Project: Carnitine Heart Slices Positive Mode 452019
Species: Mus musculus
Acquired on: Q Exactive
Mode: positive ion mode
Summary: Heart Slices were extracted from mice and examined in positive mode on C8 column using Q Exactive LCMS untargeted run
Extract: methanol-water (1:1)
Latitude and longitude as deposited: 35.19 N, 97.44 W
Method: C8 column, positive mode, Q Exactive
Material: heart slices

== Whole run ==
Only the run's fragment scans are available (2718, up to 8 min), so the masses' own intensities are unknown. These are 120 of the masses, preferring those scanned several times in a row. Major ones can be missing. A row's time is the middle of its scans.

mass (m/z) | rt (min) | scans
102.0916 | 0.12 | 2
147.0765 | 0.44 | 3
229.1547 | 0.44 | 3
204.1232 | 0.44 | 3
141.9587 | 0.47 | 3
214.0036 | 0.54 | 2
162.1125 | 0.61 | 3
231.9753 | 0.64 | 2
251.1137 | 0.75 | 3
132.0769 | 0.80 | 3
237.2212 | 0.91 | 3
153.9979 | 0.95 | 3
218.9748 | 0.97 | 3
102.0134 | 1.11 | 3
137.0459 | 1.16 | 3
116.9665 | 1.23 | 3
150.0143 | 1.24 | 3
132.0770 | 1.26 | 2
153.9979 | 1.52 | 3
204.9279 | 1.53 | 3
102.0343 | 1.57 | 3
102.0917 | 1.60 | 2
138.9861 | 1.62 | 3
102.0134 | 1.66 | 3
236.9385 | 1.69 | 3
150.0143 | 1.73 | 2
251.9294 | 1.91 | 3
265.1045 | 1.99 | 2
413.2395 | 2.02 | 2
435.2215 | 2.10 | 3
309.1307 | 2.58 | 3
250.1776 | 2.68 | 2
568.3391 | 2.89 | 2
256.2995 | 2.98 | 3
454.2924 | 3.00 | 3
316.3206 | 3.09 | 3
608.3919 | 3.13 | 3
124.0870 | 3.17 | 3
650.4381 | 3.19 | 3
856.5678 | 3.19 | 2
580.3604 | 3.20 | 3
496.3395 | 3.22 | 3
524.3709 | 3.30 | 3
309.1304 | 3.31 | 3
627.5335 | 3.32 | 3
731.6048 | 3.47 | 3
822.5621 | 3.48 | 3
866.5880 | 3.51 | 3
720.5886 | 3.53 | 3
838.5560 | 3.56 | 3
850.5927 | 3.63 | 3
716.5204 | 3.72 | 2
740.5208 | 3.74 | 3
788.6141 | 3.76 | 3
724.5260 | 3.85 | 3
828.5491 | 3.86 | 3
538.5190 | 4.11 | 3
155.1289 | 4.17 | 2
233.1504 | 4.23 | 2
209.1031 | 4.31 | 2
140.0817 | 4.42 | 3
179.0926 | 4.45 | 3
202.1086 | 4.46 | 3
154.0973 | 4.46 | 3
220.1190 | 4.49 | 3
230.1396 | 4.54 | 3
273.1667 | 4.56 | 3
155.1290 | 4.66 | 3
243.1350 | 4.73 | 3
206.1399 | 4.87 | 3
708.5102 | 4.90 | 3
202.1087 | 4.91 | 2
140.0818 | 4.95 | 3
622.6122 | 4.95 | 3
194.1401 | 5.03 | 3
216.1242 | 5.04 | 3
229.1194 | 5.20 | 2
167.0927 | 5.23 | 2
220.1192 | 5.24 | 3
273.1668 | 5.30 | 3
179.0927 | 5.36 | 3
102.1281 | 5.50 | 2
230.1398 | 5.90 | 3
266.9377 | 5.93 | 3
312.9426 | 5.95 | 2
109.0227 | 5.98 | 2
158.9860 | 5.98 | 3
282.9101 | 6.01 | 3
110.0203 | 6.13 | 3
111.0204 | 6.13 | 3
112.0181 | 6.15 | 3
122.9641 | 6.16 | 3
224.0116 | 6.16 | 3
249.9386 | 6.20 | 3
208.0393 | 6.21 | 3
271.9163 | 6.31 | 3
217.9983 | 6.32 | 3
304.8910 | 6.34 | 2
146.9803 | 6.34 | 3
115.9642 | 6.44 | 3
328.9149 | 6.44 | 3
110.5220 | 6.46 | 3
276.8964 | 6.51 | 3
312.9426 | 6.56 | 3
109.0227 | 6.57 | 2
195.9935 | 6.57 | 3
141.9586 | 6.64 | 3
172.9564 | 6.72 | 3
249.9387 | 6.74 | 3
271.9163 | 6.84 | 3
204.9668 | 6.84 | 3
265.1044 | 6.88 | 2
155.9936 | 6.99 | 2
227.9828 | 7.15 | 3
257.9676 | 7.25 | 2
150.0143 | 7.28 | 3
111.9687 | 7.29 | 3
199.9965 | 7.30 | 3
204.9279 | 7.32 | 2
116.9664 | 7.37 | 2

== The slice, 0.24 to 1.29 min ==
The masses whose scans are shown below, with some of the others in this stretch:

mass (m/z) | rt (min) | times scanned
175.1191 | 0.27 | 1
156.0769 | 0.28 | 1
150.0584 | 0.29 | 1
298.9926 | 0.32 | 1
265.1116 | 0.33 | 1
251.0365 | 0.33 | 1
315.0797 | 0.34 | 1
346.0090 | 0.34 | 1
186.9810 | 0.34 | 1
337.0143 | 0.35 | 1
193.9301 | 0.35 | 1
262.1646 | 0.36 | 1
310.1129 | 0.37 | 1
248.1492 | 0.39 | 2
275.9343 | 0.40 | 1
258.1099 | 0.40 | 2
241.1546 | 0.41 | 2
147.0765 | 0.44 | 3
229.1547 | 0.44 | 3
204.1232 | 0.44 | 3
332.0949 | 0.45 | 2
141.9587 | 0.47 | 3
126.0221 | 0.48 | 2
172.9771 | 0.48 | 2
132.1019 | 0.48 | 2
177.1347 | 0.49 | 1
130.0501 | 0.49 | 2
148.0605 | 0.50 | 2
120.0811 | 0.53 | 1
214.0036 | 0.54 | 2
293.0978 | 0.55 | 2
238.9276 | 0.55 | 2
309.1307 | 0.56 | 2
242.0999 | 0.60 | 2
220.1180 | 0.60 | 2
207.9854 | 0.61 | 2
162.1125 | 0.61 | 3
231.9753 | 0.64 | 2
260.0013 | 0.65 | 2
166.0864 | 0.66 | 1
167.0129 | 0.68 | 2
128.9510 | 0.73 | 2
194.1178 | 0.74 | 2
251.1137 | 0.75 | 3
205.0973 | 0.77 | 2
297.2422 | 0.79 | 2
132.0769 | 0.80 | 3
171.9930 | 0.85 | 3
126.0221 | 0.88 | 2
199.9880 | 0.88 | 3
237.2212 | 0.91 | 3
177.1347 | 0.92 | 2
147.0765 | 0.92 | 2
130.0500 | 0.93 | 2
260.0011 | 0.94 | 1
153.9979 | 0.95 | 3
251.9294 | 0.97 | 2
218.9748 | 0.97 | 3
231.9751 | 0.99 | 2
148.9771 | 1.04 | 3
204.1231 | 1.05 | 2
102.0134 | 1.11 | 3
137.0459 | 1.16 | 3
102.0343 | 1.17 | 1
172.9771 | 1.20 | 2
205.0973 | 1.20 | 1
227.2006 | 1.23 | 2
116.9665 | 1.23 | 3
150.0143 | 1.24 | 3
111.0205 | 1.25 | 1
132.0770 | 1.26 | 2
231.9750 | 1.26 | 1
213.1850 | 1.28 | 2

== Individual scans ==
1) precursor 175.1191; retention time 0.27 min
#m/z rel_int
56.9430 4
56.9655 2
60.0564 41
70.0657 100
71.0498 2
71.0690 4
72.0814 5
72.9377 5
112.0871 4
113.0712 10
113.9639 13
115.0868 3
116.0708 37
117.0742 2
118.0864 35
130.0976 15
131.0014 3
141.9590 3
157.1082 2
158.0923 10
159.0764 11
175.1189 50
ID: Tentative: Arginine (C6H14N4O2, [M+H]+), N=C(N)NCCCC(N)C(=O)O, or a close isomer. Compound class: Organic acids and derivatives > Carboxylic acids and derivatives.
Fragment ions: 175.1189: C6H15N4O2+ (precursor); 158.0923: C6H12N3O2+; 130.0976: C5H12N3O+; 116.0708: C5H10NO2+; 112.0871: C5H10N3+; 72.0814: C4H10N+; 71.0498: C4H7O+; 70.0657: C4H8N+

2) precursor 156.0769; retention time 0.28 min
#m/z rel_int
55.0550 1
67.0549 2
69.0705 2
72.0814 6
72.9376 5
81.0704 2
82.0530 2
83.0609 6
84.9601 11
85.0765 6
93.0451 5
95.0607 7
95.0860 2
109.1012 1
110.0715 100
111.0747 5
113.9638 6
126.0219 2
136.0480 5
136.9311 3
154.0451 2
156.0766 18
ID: Level 3: C6H9N3O2 | [M+H]+ | histidine or isomer | OC(=O)C(N)Cc1cnc[nH]1. Belongs to Organic acids and derivatives > Carboxylic acids and derivatives.
Fragment ions: 156.0766: C6H10N3O2+ (precursor); 110.0715: C5H8N3+; 95.0607: C5H7N2+; 93.0451: C5H5N2+; 83.0609: C4H7N2+

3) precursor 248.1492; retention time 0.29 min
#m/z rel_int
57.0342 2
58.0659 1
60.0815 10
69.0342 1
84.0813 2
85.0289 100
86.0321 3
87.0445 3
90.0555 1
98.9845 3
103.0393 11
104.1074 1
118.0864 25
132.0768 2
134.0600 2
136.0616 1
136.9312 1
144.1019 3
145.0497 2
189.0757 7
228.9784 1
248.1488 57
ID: CAR 4:0;O, C11H21NO5, [M+H]+; acylcarnitine by its class-specific fragments.
Fragment ions: 248.1488: C11H22NO5+ (precursor); 189.0757: C8H13O5+; 118.0864: C5H12NO2+; 103.0393: C4H7O3+; 85.0289: C4H5O2+; 60.0815: C3H10N+

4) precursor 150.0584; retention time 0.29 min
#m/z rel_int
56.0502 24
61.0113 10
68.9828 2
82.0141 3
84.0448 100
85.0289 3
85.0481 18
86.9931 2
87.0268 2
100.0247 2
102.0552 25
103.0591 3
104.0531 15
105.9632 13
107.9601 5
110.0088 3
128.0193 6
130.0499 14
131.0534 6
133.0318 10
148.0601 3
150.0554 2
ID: The ion is C5H12NO2S+. (p = 1.00). Class: Carboxylic acids and derivatives.
Fragment ions: 133.0318: C5H9O2S+; 104.0531: C4H10NS+; 102.0552: C4H8NO2+; 84.0448: C4H6NO+; 61.0113: C2H5S+; 56.0502: C3H6N+

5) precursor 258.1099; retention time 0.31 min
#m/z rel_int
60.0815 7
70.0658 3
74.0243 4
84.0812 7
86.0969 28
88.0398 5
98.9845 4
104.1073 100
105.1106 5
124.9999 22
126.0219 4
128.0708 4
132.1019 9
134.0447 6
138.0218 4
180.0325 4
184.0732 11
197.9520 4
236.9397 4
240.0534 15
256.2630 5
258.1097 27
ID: [M+H]+ of C8H20NO6P. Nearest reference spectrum Glycero-3-phosphocholine, C[N+](C)(C)CCOP(=O)([O-])OCC(O)CO; the fit is partial, so an isomer is as likely. Compound class: Glycerophospholipids.
Fragment ions: 258.1097: C8H21NO6P+ (precursor); 184.0732: C5H15NO4P+; 124.9999: C2H6O4P+; 104.1073: C5H14NO+; 98.9845: H4O4P+; 86.0969: C5H12N+; 60.0815: C3H10N+

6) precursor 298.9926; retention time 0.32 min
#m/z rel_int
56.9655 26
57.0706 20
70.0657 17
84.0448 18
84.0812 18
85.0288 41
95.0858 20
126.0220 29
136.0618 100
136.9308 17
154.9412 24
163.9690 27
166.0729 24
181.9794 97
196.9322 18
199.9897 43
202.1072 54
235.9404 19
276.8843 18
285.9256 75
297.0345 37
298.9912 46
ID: Fragments with one fitting formula: 95.0858 C7H11+, 85.0288 C4H5O2+, 84.0812 C5H10N+, 84.0448 C4H6NO+, 70.0657 C4H8N+, 57.0706 C4H9+. No formula scored well. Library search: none.

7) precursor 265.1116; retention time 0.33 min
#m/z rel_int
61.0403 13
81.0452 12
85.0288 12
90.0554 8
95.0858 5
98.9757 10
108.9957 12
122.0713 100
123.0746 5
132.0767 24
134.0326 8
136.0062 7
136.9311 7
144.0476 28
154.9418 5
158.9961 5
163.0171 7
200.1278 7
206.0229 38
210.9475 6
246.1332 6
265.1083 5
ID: The ion is C12H17N4OS+. (p = 0.99). Class: Diazines.
Fragment ions: 144.0476: C6H10NOS+; 122.0713: C6H8N3+; 95.0858: C7H11+; 81.0452: C4H5N2+

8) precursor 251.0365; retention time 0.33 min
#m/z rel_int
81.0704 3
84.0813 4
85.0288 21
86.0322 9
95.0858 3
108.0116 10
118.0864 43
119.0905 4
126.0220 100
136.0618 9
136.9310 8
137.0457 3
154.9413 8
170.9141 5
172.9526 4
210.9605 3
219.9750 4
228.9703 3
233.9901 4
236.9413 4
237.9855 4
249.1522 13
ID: Likely Taurine, NCCS(=O)(=O)O (C2H7NO3S, [2M+H]+). Another ion of the same compound would help confirm this. (p = 0.73).
Fragment ions: 136.0618: C4H10NO4+; 126.0220: C2H8NO3S+; 108.0116: C2H6NO2S+; 85.0288: C4H5O2+

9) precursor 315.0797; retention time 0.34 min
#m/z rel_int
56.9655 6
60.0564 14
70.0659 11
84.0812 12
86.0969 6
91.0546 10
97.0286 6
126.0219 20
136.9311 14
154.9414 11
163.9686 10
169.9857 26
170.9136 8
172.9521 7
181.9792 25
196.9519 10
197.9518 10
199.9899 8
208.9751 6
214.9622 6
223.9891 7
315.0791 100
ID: [M+Na]+ of C10H16N2O8; best candidate, uncertain: EDTA, O=C(O)CN(CCN(CC(=O)O)CC(=O)O)CC(=O)O. (p = 0.68).
Fragment ions: 315.0791: C10H16N2NaO8+ (precursor); 97.0286: C5H5O2+; 91.0546: C7H7+; 86.0969: C5H12N+; 84.0812: C5H10N+; 70.0659: C4H8N+
Structure candidates for C10H16N2O8 [M+Na]+, most likely first: EDTA, O=C(O)CN(CCN(CC(=O)O)CC(=O)O)CC(=O)O (0.68); O=CC(O)N(CCN(CC(=O)O)CC(=O)O)CC(=O)O (0.03); none of these (0.29)

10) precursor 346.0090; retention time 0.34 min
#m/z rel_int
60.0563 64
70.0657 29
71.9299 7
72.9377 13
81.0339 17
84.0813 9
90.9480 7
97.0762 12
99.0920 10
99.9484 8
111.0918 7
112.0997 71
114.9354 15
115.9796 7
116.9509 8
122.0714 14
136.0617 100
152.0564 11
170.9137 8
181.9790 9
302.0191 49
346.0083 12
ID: Fragments with one fitting formula: 122.0714 C6H8N3+, 111.0918 C6H11N2+, 99.0920 C5H11N2+, 97.0762 C5H9N2+, 84.0813 C5H10N+, 81.0339 C5H5O+, 70.0657 C4H8N+. No formula scored well. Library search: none.

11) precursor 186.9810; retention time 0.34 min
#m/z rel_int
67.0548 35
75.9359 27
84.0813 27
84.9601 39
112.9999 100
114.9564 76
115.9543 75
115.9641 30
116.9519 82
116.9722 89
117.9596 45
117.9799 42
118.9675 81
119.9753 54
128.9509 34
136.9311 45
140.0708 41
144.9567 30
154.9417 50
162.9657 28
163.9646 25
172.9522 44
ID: Reads as inorganic or metal-containing ion. A better scan would help confirm this. (p = 0.78)

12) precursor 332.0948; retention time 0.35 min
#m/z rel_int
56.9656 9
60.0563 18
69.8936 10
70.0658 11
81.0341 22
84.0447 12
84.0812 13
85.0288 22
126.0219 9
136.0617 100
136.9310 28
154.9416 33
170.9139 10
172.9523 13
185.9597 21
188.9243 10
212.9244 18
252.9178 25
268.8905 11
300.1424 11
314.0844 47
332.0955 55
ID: Tentatively N-acetylneuraminate, CC(=O)NC1C(O)CC(O)(C(=O)O)OC1C(O)C(O)CO or a related isomer (C11H19NO9, [M+Na]+). A better scan would help confirm this. (p = 0.64).
Fragment ions: 332.0955: C11H19NNaO9+ (precursor); 314.0844: C11H17NNaO8+; 136.0617: C4H10NO4+; 85.0288: C4H5O2+; 84.0812: C5H10N+; 84.0447: C4H6NO+; 81.0341: C5H5O+; 70.0658: C4H8N+
Structure candidates for C11H19NO9 [M+Na]+, most likely first: N-acetylneuraminate, CC(=O)NC1C(O)CC(O)(C(=O)O)OC1C(O)C(O)CO (0.13); Aceneuramic acid, CC(=O)NC(C(O)CC(=O)C(=O)O)C(O)C(O)C(O)CO (0.03); none of these (0.84)

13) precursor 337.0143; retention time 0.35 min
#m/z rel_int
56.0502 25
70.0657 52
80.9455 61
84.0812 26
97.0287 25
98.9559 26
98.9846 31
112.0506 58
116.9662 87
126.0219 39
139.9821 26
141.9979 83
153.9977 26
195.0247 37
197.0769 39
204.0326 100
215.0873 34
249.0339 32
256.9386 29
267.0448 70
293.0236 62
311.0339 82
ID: Fragments with one fitting formula: 112.0506 C4H6N3O+, 97.0287 C5H5O2+, 84.0812 C5H10N+, 70.0657 C4H8N+, 56.0502 C3H6N+. No formula scored well. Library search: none.

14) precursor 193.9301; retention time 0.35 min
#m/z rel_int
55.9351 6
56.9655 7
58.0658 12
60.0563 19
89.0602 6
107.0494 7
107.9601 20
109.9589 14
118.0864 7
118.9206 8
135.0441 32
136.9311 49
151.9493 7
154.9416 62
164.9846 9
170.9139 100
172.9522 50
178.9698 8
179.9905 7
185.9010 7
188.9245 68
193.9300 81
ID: Reads as iron adduct ion (FeC3H5NO3Cl+). (p = 0.82)

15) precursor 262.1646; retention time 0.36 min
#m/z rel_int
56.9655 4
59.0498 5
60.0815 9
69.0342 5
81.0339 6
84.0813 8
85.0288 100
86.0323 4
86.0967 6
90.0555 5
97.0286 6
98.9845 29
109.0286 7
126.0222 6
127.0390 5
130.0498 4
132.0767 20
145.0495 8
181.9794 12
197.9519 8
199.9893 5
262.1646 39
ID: acylcarnitine; CAR 5:0;O; C12H23NO5; [M+H]+. Only the carbons, unsaturation and extra oxygens of the chain are known.
Fragment ions: 262.1646: C12H24NO5+ (precursor); 145.0495: C6H9O4+; 130.0498: C5H8NO3+; 127.0390: C6H7O3+; 109.0286: C6H5O2+; 97.0286: C5H5O2+; 90.0555: C3H8NO2+; 86.0967: C5H12N+; 85.0288: C4H5O2+; 84.0813: C5H10N+; 81.0339: C5H5O+; 69.0342: C4H5O+; 60.0815: C3H10N+; 59.0498: C3H7O+

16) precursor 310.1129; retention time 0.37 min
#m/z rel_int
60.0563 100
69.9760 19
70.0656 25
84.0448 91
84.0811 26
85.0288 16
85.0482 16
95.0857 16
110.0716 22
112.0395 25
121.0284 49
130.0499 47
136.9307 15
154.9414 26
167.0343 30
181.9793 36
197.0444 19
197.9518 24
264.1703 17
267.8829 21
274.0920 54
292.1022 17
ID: Elutes with scan 12, and the two masses fit one molecule, C11H19NO9, as [M+Na]+ there and [M+H]+ here. Tentatively N-acetylneuraminate, CC(=O)NC1C(O)CC(O)(C(=O)O)OC1C(O)C(O)CO or a related isomer (C11H19NO9, [M+H]+). (p = 0.57).
Fragment ions: 292.1022: C11H18NO8+; 274.0920: C11H16NO7+; 197.0444: C9H9O5+; 167.0343: C8H7O4+; 130.0499: C5H8NO3+; 121.0284: C7H5O2+; 112.0395: C5H6NO2+; 95.0857: C7H11+; 85.0288: C4H5O2+; 84.0811: C5H10N+; 84.0448: C4H6NO+; 70.0656: C4H8N+
Structure candidates for C11H19NO9 [M+H]+, most likely first: N-acetylneuraminate, CC(=O)NC1C(O)CC(O)(C(=O)O)OC1C(O)C(O)CO (0.34); Aceneuramic acid, CC(=O)NC(C(O)CC(=O)C(=O)O)C(O)C(O)C(O)CO (0.18); CC(=O)NC(C(O)C(O)CO)C1OC(O)(C(=O)O)CC1O (0.05); none of these (0.43)

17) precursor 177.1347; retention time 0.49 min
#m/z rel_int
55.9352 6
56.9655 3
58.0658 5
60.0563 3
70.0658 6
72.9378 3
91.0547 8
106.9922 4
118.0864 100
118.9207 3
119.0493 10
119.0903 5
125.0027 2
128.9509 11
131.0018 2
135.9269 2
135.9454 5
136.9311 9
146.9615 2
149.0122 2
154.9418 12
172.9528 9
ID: Tentative composition C6H17N4O2+. The call may need more than this one scan. (p = 0.82).
Fragment ions: 118.0864: C5H12NO2+; 70.0658: C4H8N+; 58.0658: C3H8N+
Structure candidates for C6H16N4O2 [M+H]+, most likely first: NC(N)=NCCNCC(O)CO (in silico) (0.11); 2-[(4S)-4-amino-5,5-dihydroxypentyl]guanidine, NC(N)=NCCCC(N)C(O)O (0.04); none of these (0.85)

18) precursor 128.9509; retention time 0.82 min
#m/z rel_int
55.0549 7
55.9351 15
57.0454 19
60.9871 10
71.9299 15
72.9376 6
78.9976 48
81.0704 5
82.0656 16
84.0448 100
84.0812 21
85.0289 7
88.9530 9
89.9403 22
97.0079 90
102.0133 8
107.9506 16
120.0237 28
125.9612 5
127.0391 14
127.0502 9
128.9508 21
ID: No formula scored well. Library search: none.

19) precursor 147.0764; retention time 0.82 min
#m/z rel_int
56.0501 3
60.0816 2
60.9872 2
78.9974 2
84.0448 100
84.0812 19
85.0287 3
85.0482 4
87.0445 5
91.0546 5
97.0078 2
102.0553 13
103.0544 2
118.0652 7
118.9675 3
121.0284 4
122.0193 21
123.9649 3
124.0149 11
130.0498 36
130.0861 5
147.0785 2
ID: Likely Glutamine, NC(=O)CCC(N)C(=O)O (C5H10N2O3, [M+H]+). (p = 0.90). Class: Carboxylic acids and derivatives.
Fragment ions: 147.0785: C5H11N2O3+ (precursor); 130.0498: C5H8NO3+; 102.0553: C4H8NO2+; 87.0445: C4H7O2+; 84.0448: C4H6NO+
Structure candidates for C5H10N2O3 [M+H]+, most likely first: Glutamine, NC(=O)CCC(N)C(=O)O (0.90); none of these (0.10)

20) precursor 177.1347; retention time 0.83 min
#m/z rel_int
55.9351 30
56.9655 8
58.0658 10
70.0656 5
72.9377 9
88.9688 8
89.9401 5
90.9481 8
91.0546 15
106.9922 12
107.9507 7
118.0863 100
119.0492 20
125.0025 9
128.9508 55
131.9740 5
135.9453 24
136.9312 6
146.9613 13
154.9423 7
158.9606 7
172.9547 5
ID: Tentative composition C6H17N4O2+. The call may need more than this one scan. Some main peaks are unassigned, so the spectrum may be mixed.

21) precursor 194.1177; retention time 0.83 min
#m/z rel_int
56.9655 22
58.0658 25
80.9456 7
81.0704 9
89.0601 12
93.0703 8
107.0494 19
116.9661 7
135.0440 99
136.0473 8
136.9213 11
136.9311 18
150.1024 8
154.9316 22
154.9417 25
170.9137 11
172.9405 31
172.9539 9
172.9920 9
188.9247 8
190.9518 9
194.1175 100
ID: Likely formula C11H15NO2 ([M+H]+, ion C11H16NO2+). (p = 0.78).
Fragment ions: 194.1175: C11H16NO2+ (precursor); 135.0440: C8H7O2+; 107.0494: C7H7O+; 93.0703: C7H9+; 81.0704: C6H9+; 58.0658: C3H8N+

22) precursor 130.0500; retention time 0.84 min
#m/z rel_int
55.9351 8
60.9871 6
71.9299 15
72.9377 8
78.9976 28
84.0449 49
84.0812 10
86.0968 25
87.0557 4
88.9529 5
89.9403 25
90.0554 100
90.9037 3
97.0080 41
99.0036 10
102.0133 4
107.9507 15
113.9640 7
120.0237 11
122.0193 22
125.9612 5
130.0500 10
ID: Appears at about the same time as scan 19, and together they fit one molecule, C5H10N2O3, as [M+H]+ there and [M+H-NH3]+ here. That would make the ion C5H8NO3+.

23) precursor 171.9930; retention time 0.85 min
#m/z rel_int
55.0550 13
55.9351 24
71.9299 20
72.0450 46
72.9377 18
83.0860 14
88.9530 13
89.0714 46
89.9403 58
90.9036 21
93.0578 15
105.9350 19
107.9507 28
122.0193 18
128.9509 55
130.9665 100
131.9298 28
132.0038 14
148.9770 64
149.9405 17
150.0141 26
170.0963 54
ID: Reads as inorganic or metal-containing ion. (p = 0.80)

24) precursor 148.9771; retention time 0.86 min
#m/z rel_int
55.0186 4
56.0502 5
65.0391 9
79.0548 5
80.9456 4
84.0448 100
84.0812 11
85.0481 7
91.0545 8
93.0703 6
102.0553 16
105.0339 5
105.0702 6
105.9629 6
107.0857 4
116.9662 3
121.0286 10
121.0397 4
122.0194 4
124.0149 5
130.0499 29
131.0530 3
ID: No formula scored well. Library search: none.

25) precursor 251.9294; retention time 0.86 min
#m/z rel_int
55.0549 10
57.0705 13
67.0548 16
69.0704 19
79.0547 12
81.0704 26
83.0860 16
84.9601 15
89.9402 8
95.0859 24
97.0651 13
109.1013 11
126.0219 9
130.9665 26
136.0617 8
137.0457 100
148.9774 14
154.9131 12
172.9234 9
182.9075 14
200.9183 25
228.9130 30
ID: No formula scored well. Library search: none.

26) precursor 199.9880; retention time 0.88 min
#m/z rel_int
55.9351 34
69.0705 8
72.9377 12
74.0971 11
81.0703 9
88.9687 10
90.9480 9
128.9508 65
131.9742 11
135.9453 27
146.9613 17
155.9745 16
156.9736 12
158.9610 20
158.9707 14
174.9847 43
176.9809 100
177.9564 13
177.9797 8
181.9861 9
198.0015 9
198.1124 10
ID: Reads as inorganic or metal-containing ion. (p = 0.80)

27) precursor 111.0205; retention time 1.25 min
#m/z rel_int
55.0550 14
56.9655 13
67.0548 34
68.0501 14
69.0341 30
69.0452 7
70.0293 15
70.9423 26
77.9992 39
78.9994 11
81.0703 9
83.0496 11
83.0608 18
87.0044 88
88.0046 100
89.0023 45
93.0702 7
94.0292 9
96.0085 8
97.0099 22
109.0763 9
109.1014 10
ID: Fragments with one fitting formula: 96.0085 C4H2NO2+. No formula scored well. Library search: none.

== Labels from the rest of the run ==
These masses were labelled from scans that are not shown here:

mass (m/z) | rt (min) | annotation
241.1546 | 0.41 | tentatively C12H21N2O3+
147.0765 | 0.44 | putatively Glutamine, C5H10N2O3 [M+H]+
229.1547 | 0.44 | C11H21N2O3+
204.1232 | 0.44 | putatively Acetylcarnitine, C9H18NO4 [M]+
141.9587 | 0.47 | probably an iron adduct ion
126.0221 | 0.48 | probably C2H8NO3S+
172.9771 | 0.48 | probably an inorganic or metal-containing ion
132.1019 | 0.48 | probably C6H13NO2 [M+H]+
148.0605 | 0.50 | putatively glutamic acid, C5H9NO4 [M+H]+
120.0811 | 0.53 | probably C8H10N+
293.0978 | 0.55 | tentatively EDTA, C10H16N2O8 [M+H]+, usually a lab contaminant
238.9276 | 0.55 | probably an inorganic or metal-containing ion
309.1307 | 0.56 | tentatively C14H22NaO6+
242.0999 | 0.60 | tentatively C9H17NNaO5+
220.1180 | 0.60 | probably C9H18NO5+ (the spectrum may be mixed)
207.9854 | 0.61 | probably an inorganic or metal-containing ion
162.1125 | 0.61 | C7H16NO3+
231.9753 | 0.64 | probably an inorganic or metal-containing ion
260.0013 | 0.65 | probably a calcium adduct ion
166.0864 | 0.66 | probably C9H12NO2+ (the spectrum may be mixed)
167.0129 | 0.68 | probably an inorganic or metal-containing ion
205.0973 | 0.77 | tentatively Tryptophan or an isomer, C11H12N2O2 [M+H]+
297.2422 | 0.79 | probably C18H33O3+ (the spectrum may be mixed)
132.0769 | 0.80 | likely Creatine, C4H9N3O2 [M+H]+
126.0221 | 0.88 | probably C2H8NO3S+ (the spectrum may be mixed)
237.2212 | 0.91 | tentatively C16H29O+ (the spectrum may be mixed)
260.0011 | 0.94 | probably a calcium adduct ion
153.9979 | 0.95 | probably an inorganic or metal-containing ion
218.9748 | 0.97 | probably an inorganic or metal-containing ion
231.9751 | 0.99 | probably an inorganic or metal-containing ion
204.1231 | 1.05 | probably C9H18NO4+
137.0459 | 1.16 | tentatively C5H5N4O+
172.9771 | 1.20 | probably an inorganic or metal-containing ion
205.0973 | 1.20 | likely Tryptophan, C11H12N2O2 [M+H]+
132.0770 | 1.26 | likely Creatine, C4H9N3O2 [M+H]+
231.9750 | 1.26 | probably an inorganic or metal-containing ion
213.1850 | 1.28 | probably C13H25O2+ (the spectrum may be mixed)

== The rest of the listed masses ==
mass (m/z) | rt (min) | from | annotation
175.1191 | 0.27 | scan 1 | tentatively Arginine or an isomer, C6H14N4O2 [M+H]+
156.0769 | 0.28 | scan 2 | tentatively histidine or an isomer, C6H9N3O2 [M+H]+
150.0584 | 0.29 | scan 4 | C5H12NO2S+
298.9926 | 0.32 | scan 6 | unknown
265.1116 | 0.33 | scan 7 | C12H17N4OS+
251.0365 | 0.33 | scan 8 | likely Taurine, C2H7NO3S [2M+H]+
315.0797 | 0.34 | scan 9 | tentatively EDTA, C10H16N2O8 [M+Na]+, usually a lab contaminant
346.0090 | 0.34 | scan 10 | unknown
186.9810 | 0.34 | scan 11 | probably an inorganic or metal-containing ion
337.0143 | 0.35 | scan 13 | unknown
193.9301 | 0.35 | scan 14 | probably an iron adduct ion
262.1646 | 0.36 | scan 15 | CAR 5:0;O, C12H23NO5 [M+H]+
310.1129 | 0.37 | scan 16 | tentatively N-acetylneuraminate or an isomer, C11H19NO9 [M+H]+
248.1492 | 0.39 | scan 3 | CAR 4:0;O, C11H21NO5 [M+H]+
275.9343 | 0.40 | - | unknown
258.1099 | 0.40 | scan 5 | tentatively Glycero-3-phosphocholine or an isomer, C8H20NO6P [M+H]+
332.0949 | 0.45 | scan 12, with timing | probably [M+Na]+ of the molecule that gives 310.1129 (tentatively N-acetylneuraminate or an isomer)
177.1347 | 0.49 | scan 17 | tentatively C6H17N4O2+
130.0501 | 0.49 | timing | probably [M+H-NH3]+ of the molecule that gives 147.0765 (putatively Glutamine)
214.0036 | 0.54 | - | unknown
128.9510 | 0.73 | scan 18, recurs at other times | unknown (perhaps background, or a peak's tail)
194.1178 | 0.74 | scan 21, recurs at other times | probably C11H15NO2 [M+H]+ (perhaps background, or a peak's tail)
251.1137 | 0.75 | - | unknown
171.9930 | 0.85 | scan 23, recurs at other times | probably an inorganic or metal-containing ion (perhaps background, or a peak's tail)
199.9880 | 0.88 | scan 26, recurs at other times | probably an inorganic or metal-containing ion (perhaps background, or a peak's tail)
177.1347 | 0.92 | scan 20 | tentatively C6H17N4O2+ (the spectrum may be mixed)
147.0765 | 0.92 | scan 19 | likely Glutamine, C5H10N2O3 [M+H]+
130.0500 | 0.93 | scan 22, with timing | probably [M+H-NH3]+ of the molecule that gives 147.0765 (likely Glutamine)
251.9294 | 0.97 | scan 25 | unknown
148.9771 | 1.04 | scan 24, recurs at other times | unknown (perhaps background, or a peak's tail)
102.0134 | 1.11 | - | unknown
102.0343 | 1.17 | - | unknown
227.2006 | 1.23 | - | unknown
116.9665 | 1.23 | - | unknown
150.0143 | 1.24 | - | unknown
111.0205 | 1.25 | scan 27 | unknown

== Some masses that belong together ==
- At 0.37 min, 2 masses probably come from one molecule, tentatively N-acetylneuraminate or an isomer (C11H19NO9): 310.1129 [M+H]+ and 332.0949 [M+Na]+.
- At 0.44 min, 2 masses probably come from one molecule, putatively Glutamine (C5H10N2O3): 147.0765 [M+H]+ and 130.0501 [M+H-NH3]+.
- At 0.92 min, 2 masses probably come from one molecule, likely Glutamine (C5H10N2O3): 147.0765 [M+H]+ and 130.0500 [M+H-NH3]+.